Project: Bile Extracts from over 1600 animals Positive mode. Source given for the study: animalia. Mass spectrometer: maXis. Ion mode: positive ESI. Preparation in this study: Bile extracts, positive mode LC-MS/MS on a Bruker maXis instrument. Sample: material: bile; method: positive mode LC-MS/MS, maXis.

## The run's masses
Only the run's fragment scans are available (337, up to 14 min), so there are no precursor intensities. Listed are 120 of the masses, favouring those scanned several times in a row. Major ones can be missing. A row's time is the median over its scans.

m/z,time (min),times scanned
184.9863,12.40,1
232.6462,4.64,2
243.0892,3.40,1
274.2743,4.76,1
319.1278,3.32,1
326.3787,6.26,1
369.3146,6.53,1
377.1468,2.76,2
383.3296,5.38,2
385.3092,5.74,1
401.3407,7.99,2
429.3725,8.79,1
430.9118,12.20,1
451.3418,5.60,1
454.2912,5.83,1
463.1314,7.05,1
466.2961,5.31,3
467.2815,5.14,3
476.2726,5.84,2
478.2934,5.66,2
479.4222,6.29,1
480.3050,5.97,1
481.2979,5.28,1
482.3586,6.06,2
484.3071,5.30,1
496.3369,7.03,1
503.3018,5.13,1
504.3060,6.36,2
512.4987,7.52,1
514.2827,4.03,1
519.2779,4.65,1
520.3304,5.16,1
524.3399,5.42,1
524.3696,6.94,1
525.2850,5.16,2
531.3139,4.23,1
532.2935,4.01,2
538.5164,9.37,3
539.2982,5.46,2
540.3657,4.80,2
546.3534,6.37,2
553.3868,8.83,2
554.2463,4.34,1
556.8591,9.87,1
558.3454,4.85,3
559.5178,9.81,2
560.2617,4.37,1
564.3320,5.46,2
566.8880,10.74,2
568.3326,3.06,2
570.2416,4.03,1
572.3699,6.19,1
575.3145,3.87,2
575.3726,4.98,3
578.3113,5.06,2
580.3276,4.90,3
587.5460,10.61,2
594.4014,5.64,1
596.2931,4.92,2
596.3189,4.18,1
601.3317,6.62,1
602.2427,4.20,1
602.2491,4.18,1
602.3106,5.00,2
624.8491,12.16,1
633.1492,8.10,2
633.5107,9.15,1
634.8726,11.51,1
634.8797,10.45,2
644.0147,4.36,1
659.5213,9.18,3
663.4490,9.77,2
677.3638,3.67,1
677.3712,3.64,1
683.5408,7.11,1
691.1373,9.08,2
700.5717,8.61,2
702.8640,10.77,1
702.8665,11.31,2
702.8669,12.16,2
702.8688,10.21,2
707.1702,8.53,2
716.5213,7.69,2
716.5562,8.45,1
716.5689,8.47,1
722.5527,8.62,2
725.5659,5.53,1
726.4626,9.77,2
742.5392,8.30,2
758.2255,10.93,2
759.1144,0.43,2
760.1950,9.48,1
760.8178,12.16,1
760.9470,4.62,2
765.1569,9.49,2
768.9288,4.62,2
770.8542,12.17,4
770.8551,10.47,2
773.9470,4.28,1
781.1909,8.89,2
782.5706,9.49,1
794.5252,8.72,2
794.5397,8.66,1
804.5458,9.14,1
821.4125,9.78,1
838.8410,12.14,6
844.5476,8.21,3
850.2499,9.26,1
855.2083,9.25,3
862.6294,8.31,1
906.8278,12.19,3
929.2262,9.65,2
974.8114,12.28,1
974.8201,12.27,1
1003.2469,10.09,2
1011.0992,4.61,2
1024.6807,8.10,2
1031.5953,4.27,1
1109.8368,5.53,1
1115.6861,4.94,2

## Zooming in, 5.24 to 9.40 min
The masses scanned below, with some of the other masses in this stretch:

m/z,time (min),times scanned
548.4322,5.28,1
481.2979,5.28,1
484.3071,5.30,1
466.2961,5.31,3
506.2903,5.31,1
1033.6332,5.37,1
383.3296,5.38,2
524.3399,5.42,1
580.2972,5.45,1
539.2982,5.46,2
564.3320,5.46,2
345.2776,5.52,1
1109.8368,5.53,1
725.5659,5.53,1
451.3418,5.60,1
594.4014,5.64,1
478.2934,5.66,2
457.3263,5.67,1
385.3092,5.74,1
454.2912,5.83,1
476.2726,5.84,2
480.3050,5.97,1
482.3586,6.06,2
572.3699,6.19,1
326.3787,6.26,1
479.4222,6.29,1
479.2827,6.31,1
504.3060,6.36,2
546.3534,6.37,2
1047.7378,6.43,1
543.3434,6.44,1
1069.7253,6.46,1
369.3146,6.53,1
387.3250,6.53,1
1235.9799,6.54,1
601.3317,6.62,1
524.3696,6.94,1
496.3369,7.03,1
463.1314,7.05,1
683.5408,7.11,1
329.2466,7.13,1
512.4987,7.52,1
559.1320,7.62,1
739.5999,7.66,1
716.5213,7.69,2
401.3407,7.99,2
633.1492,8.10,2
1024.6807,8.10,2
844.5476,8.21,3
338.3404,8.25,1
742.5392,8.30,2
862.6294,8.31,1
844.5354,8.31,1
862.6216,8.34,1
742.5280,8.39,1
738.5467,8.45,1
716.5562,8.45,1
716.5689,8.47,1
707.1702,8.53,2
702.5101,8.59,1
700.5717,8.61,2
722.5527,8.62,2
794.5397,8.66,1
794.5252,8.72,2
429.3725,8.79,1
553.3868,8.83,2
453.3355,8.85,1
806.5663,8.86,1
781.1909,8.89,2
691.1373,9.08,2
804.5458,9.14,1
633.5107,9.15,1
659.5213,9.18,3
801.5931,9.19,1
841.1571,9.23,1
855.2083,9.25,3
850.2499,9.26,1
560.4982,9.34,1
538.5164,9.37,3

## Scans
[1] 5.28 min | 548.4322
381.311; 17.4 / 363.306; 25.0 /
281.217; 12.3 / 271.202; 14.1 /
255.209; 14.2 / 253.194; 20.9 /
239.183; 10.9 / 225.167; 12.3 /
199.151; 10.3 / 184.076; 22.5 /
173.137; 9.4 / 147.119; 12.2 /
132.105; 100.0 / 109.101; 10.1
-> No confident formula. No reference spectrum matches.

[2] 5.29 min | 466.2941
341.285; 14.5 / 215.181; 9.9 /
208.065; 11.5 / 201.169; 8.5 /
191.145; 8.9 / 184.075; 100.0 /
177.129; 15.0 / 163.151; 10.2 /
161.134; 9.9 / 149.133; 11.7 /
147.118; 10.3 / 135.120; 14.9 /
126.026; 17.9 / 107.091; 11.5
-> By mass alone: 149.133 C11H17+, 147.118 C11H15+. No confident formula. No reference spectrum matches.

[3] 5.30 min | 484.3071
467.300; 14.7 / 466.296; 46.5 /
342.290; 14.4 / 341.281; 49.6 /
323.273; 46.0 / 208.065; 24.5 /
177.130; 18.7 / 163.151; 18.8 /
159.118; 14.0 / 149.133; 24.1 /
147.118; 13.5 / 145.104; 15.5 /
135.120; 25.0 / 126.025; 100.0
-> [M+H]+ of Taurolithocholic acid (C26H45NO5S); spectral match. C(CC(C)C1CCC2C3CCC4CC(O)CCC4(C)C3CCC12C)C(=O)NCCS(=O)(=O)O A positional isomer or stereoisomer could give the same spectrum. Belongs to Steroids and steroid derivatives.
Peak assignments: 147.118 C11H15+ | 149.133 C11H17+ | 159.118 C12H15+ | 177.130 C9H21OS+ | 208.065 C7H14NO4S+ (piece *C(C)CCC(=O)NCCS(=O)(=O)O) | 323.273 C24H35+ | 341.281 C24H37O+ | 466.296 C26H44NO4S+ (H2O lost)

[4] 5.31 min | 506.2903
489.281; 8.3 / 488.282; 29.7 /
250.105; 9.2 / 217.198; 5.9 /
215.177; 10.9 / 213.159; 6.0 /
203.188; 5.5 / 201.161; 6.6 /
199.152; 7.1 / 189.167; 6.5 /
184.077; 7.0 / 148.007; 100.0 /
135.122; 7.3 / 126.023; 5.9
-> Comes out with scan 3, and together they fit one molecule, C26H45NO5S, as [M+H]+ there and [M+Na]+ here. [M+Na]+ of C26H45NO5S: Taurolithocholic acid, CC(CCC(=O)NCCS(=O)(=O)O)C1CCC2C3CCC4CC(O)CCC4(C)C3CCC12C, or an isomer much like it. (p = 0.93). Likely class: Steroids and steroid derivatives.
Peak assignments: 126.023 C2H8NO3S+ | 148.007 C4H6NO3S+ | 189.167 C11H25S+ | 199.152 C12H23S+ | 250.105 C11H17NNaO4+ | 488.282 C26H43NNaO4S+ (H2O lost)
Structure candidates for C26H45NO5S [M+Na]+, most likely first: Taurolithocholic acid, CC(CCC(=O)NCCS(=O)(=O)O)C1CCC2C3CCC4CC(O)CCC4(C)C3CCC12C, p=32% | CC(CCC(=O)NCCS(=O)(=O)O)C1CCC2C3C(O)CC4CCCCC4(C)C3CCC12C, p=14% | CC(CCC(=O)NCCS(=O)(=O)O)C1CCC2C3CCC4CC(O)CCC4(C)C3CC(C)C12, p=4% | CC(CCC(=O)NCCS(=O)(=O)O)C1CCC2C3CCC4CCCCC4(C)C3CC(O)C12C (in silico), p=3% | something else, p=47%

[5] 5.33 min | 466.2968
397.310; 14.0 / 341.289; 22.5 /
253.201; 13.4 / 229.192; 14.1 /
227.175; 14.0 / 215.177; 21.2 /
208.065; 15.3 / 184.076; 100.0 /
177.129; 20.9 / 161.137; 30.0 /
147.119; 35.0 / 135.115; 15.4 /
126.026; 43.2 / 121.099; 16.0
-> Comes out with scan 3, and together they fit one molecule, C26H45NO5S, as [M+H]+ there and [M+H-H2O]+ here. Without that clue: No confident formula. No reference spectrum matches.

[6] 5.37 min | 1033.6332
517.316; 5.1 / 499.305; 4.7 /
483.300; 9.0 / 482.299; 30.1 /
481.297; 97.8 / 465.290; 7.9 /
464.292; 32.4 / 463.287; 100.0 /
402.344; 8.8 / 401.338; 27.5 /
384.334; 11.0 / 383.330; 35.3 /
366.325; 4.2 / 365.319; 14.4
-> Best ion formula, uncertain: C54H97O14S2+. (p = 0.83). Likely class: Steroids and steroid derivatives.
Peak assignments: 365.319 C27H41+ | 383.330 C27H43O+ | 401.338 C27H45O2+

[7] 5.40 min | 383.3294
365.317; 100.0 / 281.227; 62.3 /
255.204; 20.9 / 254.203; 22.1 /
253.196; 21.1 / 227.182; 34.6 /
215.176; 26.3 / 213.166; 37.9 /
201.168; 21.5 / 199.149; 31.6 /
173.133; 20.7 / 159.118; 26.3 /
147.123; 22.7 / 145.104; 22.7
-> Likely formula C27H46O3 ([M+H-2H2O]+, ion C27H43O+). (p = 0.78). Likely class: Steroids and steroid derivatives.
Peak assignments: 159.118 C12H15+ | 173.133 C13H17+ | 199.149 C15H19+ (C12H24O lost) | 213.166 C16H21+ (C11H22O lost) | 227.182 C17H23+ (C10H20O lost) | 253.196 C19H25+ (C8H18O lost) | 281.227 C21H29+ (C6H14O lost)
Structure candidates for C27H46O3 [M+H-2H2O]+, most likely first: CC(C)=CCCC(C)C1CCC2C3C(O)CC4CC(O)CCC4(C)C3CC(O)C12C, p=11% | something else, p=89%

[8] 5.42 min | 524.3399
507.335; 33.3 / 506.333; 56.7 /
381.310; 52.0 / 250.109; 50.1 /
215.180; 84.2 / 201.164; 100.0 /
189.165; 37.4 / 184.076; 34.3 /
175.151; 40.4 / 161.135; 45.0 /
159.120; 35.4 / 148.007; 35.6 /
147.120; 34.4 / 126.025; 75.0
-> Precursor loses H2O to 506.333. No confident formula. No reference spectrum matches.

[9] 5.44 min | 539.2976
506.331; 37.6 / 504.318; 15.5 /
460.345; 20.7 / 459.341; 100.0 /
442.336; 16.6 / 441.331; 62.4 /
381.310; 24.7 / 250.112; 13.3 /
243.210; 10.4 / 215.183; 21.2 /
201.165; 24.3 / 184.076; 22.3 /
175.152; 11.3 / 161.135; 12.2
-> Best ion formula, uncertain: C27H48NaO7S+. A better scan would help confirm this. (p = 0.87).
Peak assignments: 161.135 C9H21S+ | 175.152 C10H23S+ | 201.165 C15H21+ | 215.183 C13H27S+ | 381.310 C25H42NaO+ (C2H6O6S lost) | 441.331 C27H46NaO3+ (H2O4S lost) | 459.341 C27H48NaO4+ (SO3 lost)

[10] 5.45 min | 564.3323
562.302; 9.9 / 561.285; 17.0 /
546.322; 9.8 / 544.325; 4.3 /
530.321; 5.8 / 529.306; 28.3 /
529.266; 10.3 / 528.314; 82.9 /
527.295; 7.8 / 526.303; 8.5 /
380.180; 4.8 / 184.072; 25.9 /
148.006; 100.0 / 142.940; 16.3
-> Likely formula C29H51NO6S ([M+Na]+, ion C29H51NNaO6S+). (p = 0.93). Likely class: Steroids and steroid derivatives.
Peak assignments: 142.940 C2NaO4S+ | 546.322 C29H49NNaO5S+ (H2O lost)
Structure candidates for C29H51NO6S [M+Na]+, most likely first: 3alpha,7alpha-dihydroxy-5beta-cholestan-26-oyl taurine, CC(CCCC(C)C1CCC2C3C(O)CC4CC(O)CCC4(C)C3CCC12C)C(=O)NCCS(=O)(=O)O, p=10% | CCC1C(O)C2C3CCC(C(C)CCCC(=O)NCCS(=O)(=O)O)C3C(C)CC2C2(C)CCC(O)CC12, p=3% | CC(CCCCCC(=O)NCCS(=O)(=O)O)C1CCC2C3CCC4CC(O)CCC4(C)C3CC(O)C12C (in silico), p=3% | something else, p=84%

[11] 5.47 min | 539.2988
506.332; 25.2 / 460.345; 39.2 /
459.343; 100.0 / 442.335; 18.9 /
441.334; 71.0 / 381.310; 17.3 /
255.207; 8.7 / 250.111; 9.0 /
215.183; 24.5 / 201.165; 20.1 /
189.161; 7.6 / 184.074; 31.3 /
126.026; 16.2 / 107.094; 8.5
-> No confident formula. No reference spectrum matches. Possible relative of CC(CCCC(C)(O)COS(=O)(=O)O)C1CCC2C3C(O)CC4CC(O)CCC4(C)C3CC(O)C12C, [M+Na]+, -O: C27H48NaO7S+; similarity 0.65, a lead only.

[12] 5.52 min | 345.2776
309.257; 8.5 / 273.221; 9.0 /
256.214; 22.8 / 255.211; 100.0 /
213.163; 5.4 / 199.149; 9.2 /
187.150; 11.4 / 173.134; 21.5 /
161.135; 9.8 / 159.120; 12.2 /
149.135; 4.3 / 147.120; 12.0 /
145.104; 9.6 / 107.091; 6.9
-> Ion formula C23H37O2+; adduct and structure open. (p = 0.99). Likely class: Steroids and steroid derivatives.
Peak assignments: 173.134 C13H17+ (C10H20O2 lost) | 187.150 C14H19+ (C9H18O2 lost) | 199.149 C15H19+ (C8H18O2 lost) | 213.163 C16H21+ (C7H16O2 lost) | 255.211 C19H27+ (C4H10O2 lost) | 273.221 C19H29O+ (C4H8O lost) | 309.257 C23H33+ (2 H2O lost)
Structure candidates for C23H36O2 [M+H]+, most likely first: CC(=O)C(C)C1CCC2C3CC=C4CC(O)CCC4(C)C3CCC12C, p=39% | C=C=CC(O)C1CCC2C3CCC4CC(O)CCC4(C)C3CCC12C, p=4% | CC(=O)C(C)C1CCC2C3CCC4C(CCC5(O)CC45)C3CCC12C, p=4% | CC(C1CO1)C1CCC2C3CC=C4CC(O)CCC4(C)C3CCC12C, p=4% | something else, p=49%

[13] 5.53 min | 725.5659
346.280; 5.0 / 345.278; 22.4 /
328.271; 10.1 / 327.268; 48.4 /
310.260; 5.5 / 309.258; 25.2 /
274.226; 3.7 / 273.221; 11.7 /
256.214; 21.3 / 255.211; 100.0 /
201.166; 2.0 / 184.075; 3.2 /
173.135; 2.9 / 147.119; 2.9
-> Best ion formula, uncertain: C46H77O6+. (p = 0.88).
Peak assignments: 255.211 C19H27+ | 273.221 C19H29O+ | 309.258 C23H33+ | 327.268 C23H35O+ | 345.278 C23H37O2+

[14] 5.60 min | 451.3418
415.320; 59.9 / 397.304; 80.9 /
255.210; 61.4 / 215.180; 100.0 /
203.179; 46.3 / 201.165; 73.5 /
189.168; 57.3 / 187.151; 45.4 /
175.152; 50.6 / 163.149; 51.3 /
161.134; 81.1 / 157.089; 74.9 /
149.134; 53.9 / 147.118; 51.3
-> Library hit: CC(CCC(O)C(C)C(=O)O)C1CCC2C3C(O)CC4CC(O)CCC4(C)C3CCC12C; C27H46O5; [M+H]+. A positional isomer or stereoisomer could give the same spectrum.
Peak assignments: 147.118 C11H15+ | 149.134 C11H17+ | 161.134 C12H17+ | 163.149 C12H19+ | 201.165 C15H21+ | 203.179 C15H23+ | 215.180 C16H23+ | 415.320 C27H43O3+ (2 H2O lost)

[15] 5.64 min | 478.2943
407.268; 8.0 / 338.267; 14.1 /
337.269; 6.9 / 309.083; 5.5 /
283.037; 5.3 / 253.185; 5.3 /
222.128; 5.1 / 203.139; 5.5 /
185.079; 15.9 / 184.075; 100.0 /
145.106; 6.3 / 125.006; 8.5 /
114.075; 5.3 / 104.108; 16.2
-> Ion formula C23H45NO7P+; adduct and structure open. (p = 0.92). Likely class: Glycerophospholipids. A better scan would help confirm this.
Peak assignments: 104.108 C5H14NO+ | 338.267 C20H36NO3+ (C3H9O4P lost)

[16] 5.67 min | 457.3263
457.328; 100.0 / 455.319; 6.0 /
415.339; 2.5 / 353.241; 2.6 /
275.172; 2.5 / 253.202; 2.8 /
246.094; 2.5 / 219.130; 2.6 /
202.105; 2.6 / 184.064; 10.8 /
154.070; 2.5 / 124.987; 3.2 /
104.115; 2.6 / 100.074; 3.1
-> Best ion formula, uncertain: C29H45O4+. A better scan would help confirm this.

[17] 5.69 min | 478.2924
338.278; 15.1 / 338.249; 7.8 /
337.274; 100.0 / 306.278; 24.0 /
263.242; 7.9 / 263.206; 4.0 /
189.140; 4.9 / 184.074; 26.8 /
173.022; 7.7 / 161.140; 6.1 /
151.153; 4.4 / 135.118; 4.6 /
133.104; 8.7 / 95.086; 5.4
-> Ion formula C23H45NO7P+; adduct and structure open. (p = 0.98). Likely class: Glycerophospholipids.
Peak assignments: 95.086 C7H11+ | 135.118 C10H15+ | 306.278 C20H36NO+ (C3H9O6P lost) | 337.274 C21H37O3+ (C2H8NO4P lost) | 338.249 C16H37NO4P+ (C7H8O3 lost)

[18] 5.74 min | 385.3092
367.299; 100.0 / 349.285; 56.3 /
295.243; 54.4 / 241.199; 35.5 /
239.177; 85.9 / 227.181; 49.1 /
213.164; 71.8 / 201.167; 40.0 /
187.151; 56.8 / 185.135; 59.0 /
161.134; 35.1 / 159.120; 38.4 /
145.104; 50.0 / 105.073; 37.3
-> Ion formula C26H41O2+; adduct and structure open. A better scan would help confirm this. Much of the strong signal is not assigned to this ion.

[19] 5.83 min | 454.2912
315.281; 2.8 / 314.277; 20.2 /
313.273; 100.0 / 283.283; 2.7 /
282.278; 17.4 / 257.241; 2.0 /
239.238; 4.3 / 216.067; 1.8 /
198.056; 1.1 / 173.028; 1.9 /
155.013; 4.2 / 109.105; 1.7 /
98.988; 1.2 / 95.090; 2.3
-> Lipid: LPE 16:0 (C21H44NO7P, [M+H]+). The spectrum gives chain length, not branching or attachment site.
Peak assignments: 239.238 C16H31O+ | 282.278 C18H36NO+ (C3H9O6P lost) | 313.273 C19H37O3+ (C2H8NO4P lost)

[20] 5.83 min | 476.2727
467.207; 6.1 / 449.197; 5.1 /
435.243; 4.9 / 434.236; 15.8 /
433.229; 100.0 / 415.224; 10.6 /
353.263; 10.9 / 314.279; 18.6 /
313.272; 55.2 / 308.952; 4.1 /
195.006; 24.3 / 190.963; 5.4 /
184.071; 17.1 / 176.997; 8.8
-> Appears at about the same time as scan 19, and together they fit one molecule, C21H44NO7P, as [M+H]+ there and [M+Na]+ here. [M+Na]+ of C21H44NO7P. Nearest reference: LPE 16:0; the fit is partial. Branching and the place of the chain on the backbone are not determined. Compound class: lysophosphatidylethanolamine.
Peak assignments: 313.272 C19H37O3+ (C2H7NNaO4P lost) | 415.224 C19H37NaO6P+ (C2H7NO lost) | 433.229 C19H39NaO7P+ (C2H5N lost)

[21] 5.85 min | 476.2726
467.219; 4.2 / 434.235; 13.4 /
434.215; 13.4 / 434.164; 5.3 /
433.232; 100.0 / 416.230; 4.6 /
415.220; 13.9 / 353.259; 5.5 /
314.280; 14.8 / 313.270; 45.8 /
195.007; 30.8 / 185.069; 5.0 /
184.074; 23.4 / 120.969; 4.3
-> Elutes with scan 19, and together they fit one molecule, C21H44NO7P, as [M+H]+ there and [M+Na]+ here. A weak lead: LPE 16:0, C21H44NO7P, [M+Na]+. (p = 0.55).
Peak assignments: 120.969 C2H2O4P+ | 415.220 C19H37NaO6P+ (C2H7NO lost) | 433.232 C19H39NaO7P+ (C2H5N lost)

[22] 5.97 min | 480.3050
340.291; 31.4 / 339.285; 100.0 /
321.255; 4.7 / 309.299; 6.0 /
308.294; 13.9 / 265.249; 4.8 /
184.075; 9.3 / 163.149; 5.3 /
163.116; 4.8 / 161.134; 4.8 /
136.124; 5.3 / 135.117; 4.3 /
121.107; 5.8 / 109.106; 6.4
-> Ion formula C23H47NO7P+; adduct and structure open. (p = 1.00). Likely class: Glycerophospholipids.
Peak assignments: 135.117 C10H15+ | 161.134 C12H17+ | 163.149 C12H19+ | 308.294 C20H38NO+ (C3H9O6P lost) | 321.255 C17H38O3P+ (C6H9NO4 lost)

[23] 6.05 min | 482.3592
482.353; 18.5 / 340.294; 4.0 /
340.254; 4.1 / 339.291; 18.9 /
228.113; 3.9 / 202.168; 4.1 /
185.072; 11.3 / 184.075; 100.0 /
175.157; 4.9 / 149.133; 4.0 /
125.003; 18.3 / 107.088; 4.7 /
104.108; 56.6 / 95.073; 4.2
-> Likely formula C24H52NO6P ([M+H]+, ion C24H53NO6P+). (p = 0.90). Likely class: Glycerophospholipids.
Peak assignments: 104.108 C5H14NO+ | 339.291 C21H39O3+

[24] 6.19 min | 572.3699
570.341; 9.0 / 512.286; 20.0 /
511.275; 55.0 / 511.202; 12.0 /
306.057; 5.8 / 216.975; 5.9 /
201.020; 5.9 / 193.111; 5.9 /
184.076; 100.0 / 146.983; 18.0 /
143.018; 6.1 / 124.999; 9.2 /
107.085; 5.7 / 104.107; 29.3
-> Likely formula C30H54NO7P ([M+H]+, ion C30H55NO7P+). (p = 0.86). Likely class: Glycerophospholipids.
Peak assignments: 104.107 C5H14NO+ | 107.085 C8H11+ | 124.999 C2H6O4P+ | 146.983 C4H4O4P+ | 184.076 C12H10NO+

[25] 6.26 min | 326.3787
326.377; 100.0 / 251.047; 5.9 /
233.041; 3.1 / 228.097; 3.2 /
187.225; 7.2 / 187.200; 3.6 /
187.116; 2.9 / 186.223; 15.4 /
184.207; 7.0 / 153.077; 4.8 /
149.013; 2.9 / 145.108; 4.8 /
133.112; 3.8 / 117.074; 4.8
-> [M]+ of C22H48N; probably Didecyl-dimethylammonium, CCCCCCCCCC[N+](C)(C)CCCCCCCCCC or a near isomer.

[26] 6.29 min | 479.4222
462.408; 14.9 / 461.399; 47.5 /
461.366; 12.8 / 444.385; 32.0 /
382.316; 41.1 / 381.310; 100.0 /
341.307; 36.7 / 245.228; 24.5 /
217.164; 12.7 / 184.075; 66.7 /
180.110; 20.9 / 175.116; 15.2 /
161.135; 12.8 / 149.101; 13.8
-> Precursor loses H2O + NH3 to 444.385. No confident formula. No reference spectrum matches.

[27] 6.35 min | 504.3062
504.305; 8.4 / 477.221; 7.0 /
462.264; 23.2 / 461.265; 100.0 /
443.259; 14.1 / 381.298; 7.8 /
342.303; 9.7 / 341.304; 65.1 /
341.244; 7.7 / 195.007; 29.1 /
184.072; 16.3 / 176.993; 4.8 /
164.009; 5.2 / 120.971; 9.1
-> Tentative: LPE 18:0 (C23H48NO7P, [M+Na]+). (lysophosphatidylethanolamine).
Peak assignments: 164.009 C2H8NNaO4P+ | 176.993 C3H7NaO5P+ | 341.304 C21H41O3+ (C2H7NNaO4P lost) | 381.298 C21H42NaO4+ (C2H6NO3P lost) | 443.259 C21H41NaO6P+ (C2H7NO lost) | 461.265 C21H43NaO7P+ (C2H5N lost) | 504.305 C23H48NNaO7P+ precursor

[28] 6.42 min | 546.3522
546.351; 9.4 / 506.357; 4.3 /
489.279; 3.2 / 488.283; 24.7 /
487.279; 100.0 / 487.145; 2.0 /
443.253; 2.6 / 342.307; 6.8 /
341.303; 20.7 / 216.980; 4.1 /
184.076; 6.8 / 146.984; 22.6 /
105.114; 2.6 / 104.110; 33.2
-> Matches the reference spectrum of LPC 18:0: C26H54NO7P, ion [M+Na]+. Branching and the place of the chain on the backbone are not determined. (lysophosphatidylcholine).
Peak assignments: 146.984 C4H4O4P+ | 184.076 C12H10NO+ | 341.303 C21H41O3+ | 443.253 C21H41NaO6P+ (C5H13NO lost) | 487.279 C23H45NaO7P+ (C3H9N lost) | 546.351 C26H54NNaO7P+ precursor

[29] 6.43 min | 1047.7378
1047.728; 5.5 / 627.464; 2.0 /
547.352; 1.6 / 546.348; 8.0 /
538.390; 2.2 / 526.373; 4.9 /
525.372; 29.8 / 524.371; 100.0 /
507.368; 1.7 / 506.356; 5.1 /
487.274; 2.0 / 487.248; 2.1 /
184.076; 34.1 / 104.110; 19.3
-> Comes out with scan 28, and together they fit one molecule, C26H54NO7P, as [M+Na]+ there and [2M+H]+ here. So this ion is probably C52H109N2O14P2+.

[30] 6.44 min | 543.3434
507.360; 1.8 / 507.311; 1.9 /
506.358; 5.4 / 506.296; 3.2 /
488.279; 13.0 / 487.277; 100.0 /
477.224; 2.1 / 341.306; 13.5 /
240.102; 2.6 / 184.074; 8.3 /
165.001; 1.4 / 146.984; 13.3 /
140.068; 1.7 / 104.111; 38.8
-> A weak lead: LPS 18:0, C24H48NO9P, [M+NH4]+. This ion alone may not settle the call. (p = 0.52).
Peak assignments: 146.984 C4H4O4P+ | 487.277 C20H44N2O9P+ (C4H8 lost)

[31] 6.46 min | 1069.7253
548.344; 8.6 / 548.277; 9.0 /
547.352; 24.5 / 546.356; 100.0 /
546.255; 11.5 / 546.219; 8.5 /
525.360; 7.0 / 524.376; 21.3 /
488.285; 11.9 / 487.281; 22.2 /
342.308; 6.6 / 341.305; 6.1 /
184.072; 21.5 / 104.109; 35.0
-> Ion formula C52H108N2NaO14P2+; adduct and structure open. Much of the strong signal is not assigned to this ion.

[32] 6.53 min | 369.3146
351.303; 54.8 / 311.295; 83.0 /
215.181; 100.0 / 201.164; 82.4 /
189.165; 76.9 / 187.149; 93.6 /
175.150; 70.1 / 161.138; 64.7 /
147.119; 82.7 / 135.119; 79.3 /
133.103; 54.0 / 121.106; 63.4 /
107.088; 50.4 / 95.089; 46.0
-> Ion formula C26H41O+; adduct and structure open. A better scan would help confirm this. Much of the strong signal is not assigned to this ion.

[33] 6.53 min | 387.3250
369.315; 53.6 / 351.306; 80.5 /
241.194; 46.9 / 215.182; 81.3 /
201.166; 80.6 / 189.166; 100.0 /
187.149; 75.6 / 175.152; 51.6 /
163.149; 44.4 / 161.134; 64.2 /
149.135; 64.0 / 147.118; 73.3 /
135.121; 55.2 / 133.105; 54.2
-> Ion formula C26H43O2+; adduct and structure open. (p = 1.00). Likely class: Steroids and steroid derivatives.
Peak assignments: 147.118 C11H15+ | 161.134 C12H17+ | 163.149 C12H19+ | 187.149 C14H19+ | 189.166 C14H21+ (C12H22O2 lost) | 201.166 C15H21+ (C11H22O2 lost) | 215.182 C16H23+ (C10H20O2 lost) | 241.194 C18H25+ (C8H18O2 lost) | 351.306 C26H39+ (2 H2O lost) | 369.315 C26H41O+ (H2O lost)
Structure candidates, most likely first: CC(O)C(O)CCC(C)C1CCC2C3C(O)CC4CC(O)CCC4(C)C3CCC12C as [M+H-2H2O]+ (in silico), p=8% | CCC(=O)CCC(C)C1CCC2C3CC=C4CC(O)CCC4(C)C3CCC12C as [M+H]+, p=4% | CC(CCC(O)CCO)C1CCC2C3C(O)CC4CC(O)CCC4(C)C3CCC12C as [M+H-2H2O]+ (in silico), p=4% | CC(=O)CCCC(C)C1CCC2C3CC=C4CC(O)CCC4(C)C3CCC12C as [M+H]+, p=3% | something else, p=81%

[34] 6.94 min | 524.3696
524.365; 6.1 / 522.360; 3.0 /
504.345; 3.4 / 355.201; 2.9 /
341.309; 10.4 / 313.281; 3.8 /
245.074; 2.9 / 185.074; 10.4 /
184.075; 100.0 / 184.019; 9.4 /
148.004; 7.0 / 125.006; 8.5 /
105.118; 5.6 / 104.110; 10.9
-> Ion formula C26H55NO7P+; adduct and structure open. (p = 0.99) Likely class: Glycerophospholipids.

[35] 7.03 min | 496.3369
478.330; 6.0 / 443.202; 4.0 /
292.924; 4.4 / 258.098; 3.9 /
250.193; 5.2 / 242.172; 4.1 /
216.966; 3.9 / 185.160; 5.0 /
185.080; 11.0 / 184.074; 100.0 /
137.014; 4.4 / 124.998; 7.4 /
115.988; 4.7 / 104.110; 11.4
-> Ion formula C24H51NO7P+; adduct and structure open. (p = 0.99). Likely class: Glycerophospholipids.
Peak assignments: 184.074 C5H15NO4P+ | 478.330 C24H49NO6P+ (H2O lost)

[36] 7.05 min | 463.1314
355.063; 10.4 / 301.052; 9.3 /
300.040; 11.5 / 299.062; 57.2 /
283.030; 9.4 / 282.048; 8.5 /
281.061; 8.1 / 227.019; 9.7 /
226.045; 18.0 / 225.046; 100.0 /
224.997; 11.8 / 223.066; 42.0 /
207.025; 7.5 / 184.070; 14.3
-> Likely siloxane background ion. (p = 0.92)

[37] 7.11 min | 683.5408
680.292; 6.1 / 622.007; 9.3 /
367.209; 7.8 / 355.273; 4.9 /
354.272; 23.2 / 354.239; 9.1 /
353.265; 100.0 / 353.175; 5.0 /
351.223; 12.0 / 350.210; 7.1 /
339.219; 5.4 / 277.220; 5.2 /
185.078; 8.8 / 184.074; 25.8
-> Ion formula C38H76NaO8+; adduct and structure open. (p = 0.95).
Peak assignments: 339.219 C19H31O5+ | 353.265 C19H38NaO4+

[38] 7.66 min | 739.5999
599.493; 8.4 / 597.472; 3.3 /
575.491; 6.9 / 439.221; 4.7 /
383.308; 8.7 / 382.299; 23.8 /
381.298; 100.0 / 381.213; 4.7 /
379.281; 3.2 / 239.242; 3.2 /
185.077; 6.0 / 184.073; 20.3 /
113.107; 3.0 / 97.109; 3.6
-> Ion formula C42H84NaO8+; adduct and structure open. (p = 0.96).
Peak assignments: 575.491 C33H67O7+ (C9H17NaO lost)

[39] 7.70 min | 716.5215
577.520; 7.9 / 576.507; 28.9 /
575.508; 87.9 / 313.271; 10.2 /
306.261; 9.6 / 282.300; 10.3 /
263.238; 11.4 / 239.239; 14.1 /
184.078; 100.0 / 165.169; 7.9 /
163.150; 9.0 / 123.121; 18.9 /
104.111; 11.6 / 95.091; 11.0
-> Ion formula C39H75NO8P+; adduct and structure open. (p = 1.00). Likely class: Glycerophospholipids.
Peak assignments: 184.078 C12H10NO+ | 239.239 C16H31O+ | 263.238 C18H31O+ | 575.508 C37H67O4+ (C2H8NO4P lost) | 577.520 C37H69O4+ (C2H6NO4P lost)

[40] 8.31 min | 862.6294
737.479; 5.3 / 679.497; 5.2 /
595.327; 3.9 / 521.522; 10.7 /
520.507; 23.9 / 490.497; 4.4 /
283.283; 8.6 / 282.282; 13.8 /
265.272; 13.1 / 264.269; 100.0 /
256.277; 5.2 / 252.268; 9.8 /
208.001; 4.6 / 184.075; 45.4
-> Tentative: Hex2Cer 18:1;O2/16:0 (C46H87NO13, [M+H]+). Class: dihexosylceramide.
Peak assignments: 252.268 C17H34N+ | 264.269 C18H34N+ | 282.282 C18H36NO+ | 490.497 C33H64NO+ | 520.507 C34H66NO2+

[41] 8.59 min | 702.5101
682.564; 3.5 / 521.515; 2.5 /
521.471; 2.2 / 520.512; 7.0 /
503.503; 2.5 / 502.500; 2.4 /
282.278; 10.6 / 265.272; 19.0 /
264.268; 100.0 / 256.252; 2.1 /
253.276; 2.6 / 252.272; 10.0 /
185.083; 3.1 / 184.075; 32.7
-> Formula candidates: C38H72NO10+, score 0.15. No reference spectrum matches.

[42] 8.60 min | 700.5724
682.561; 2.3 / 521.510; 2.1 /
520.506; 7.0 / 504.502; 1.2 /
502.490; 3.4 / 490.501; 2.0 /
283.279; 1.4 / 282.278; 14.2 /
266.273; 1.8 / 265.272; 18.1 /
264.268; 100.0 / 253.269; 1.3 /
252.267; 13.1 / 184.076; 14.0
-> Lipid: HexCer 18:1;O2/16:0 (C40H77NO8, [M+H]+).
Peak assignments: 252.267 C17H34N+ | 264.268 C18H34N+ | 282.278 C18H36NO+ | 520.506 C34H66NO2+ (C6H12O6 lost)

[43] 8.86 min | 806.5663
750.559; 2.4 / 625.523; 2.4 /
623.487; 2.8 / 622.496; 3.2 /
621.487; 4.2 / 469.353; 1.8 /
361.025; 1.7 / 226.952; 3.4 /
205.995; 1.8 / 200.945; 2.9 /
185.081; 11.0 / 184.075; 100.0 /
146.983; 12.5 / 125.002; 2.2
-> Likely formula C46H80NO8P ([M+H]+, ion C46H81NO8P+). (p = 0.90). Likely class: Glycerophospholipids.
Peak assignments: 146.983 C4H4O4P+

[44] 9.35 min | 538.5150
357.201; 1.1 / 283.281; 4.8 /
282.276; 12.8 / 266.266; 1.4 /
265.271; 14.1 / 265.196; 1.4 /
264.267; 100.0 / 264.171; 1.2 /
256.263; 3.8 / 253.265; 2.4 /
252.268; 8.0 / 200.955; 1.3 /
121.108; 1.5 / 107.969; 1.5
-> ceramide; Cer 18:1;O2/16:0; C34H67NO3; [M+H]+. Double-bond positions are not determined.
Peak assignments: 252.268 C17H34N+ | 264.267 C18H34N+

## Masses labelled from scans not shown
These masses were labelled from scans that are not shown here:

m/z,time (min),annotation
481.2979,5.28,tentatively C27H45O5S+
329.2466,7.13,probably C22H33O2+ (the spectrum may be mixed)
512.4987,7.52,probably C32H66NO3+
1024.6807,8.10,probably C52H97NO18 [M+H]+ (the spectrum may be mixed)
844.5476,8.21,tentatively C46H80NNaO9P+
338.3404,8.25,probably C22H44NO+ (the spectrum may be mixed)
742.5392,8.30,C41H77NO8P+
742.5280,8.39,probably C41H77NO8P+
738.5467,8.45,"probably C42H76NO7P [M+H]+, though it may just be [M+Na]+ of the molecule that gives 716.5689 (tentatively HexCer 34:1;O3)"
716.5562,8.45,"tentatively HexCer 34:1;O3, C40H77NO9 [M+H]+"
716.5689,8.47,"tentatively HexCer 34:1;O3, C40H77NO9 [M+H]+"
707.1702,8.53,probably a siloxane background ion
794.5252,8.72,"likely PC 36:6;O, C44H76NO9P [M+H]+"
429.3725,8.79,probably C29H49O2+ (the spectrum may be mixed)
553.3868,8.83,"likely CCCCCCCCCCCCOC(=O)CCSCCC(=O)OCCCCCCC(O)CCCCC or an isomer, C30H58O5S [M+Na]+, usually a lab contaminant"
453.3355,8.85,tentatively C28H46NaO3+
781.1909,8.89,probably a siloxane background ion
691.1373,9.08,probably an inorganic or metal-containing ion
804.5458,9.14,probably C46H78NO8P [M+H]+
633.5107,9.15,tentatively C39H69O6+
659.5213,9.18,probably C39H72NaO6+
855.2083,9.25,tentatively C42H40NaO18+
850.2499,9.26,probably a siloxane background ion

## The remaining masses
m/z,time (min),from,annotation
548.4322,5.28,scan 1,unknown
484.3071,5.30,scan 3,"putatively Taurolithocholic acid, C26H45NO5S [M+H]+"
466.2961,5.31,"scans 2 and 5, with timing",probably [M+H-H2O]+ of the molecule that gives 484.3071 (putatively Taurolithocholic acid)
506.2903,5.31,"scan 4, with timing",probably [M+Na]+ of the molecule that gives 484.3071 (putatively Taurolithocholic acid)
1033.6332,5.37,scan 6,tentatively C54H97O14S2+
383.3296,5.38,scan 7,probably C27H46O3 [M+H-2H2O]+
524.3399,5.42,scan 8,unknown
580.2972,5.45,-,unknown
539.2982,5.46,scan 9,tentatively C27H48NaO7S+
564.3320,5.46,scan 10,probably C29H51NO6S [M+Na]+
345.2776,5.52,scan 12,C23H37O2+
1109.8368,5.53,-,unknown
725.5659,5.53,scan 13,tentatively C46H77O6+
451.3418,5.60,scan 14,"putatively CC(CCC(O)C(C)C(=O)O)C1CCC2C3C(O)CC4CC(O)CCC4(C)C3CCC12C, C27H46O5 [M+H]+"
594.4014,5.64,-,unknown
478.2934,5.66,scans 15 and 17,probably C23H45NO7P+
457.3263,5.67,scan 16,tentatively C29H45O4+
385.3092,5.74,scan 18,probably C26H41O2+ (the spectrum may be mixed)
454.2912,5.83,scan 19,"LPE 16:0, C21H44NO7P [M+H]+"
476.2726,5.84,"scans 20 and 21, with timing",probably [M+Na]+ of the molecule that gives 454.2912 (LPE 16:0)
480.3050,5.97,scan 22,C23H47NO7P+
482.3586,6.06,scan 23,probably C24H52NO6P [M+H]+
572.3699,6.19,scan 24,probably C30H54NO7P [M+H]+
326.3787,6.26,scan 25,"likely Didecyl-dimethylammonium or an isomer, C22H48N [M]+, usually a lab contaminant"
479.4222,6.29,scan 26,unknown
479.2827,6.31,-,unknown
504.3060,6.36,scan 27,"tentatively LPE 18:0 or an isomer, C23H48NO7P [M+Na]+"
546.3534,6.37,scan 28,"putatively LPC 18:0, C26H54NO7P [M+Na]+"
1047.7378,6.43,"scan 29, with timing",probably [2M+H]+ of the molecule that gives 546.3534 (putatively LPC 18:0)
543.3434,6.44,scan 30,"tentatively LPS 18:0, C24H48NO9P [M+NH4]+"
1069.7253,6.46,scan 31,probably C52H108N2NaO14P2+ (the spectrum may be mixed)
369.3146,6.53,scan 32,probably C26H41O+ (the spectrum may be mixed)
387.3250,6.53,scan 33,C26H43O2+
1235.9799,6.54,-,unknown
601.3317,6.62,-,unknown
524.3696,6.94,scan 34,C26H55NO7P+
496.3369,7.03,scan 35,C24H51NO7P+
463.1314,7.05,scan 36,probably a siloxane background ion
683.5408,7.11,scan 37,C38H76NaO8+
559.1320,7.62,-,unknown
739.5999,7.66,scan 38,C42H84NaO8+
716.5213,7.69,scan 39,C39H75NO8P+
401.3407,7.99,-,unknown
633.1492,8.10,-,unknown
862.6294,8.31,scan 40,"tentatively Hex2Cer 18:1;O2/16:0 or an isomer, C46H87NO13 [M+H]+"
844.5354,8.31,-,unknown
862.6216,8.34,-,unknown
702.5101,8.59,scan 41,unknown
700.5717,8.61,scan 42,"HexCer 18:1;O2/16:0, C40H77NO8 [M+H]+"
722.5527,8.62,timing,probably [M+Na]+ of the molecule that gives 700.5717 (HexCer 18:1;O2/16:0)
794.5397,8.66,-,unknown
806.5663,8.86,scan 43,probably C46H80NO8P [M+H]+
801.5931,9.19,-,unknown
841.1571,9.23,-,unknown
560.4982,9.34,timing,probably [M+Na]+ of the molecule that gives 538.5164 (Cer 18:1;O2/16:0)
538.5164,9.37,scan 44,"Cer 18:1;O2/16:0, C34H67NO3 [M+H]+"

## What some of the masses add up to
- At 5.30 min, 3 masses probably come from one molecule, putatively Taurolithocholic acid (C26H45NO5S): 484.3071 [M+H]+, 506.2903 [M+Na]+ and 466.2961 [M+H-H2O]+.
- At 5.83 min, 2 masses probably come from one molecule, LPE 16:0 (C21H44NO7P): 454.2912 [M+H]+ and 476.2726 [M+Na]+.
- At 6.37 min, 2 masses probably come from one molecule, putatively LPC 18:0 (C26H54NO7P): 546.3534 [M+Na]+ and 1047.7378 [2M+H]+.
- At 8.61 min, 2 masses probably come from one molecule, HexCer 18:1;O2/16:0 (C40H77NO8): 700.5717 [M+H]+ and 722.5527 [M+Na]+.
- At 9.37 min, 2 masses probably come from one molecule, Cer 18:1;O2/16:0 (C34H67NO3): 538.5164 [M+H]+ and 560.4982 [M+Na]+.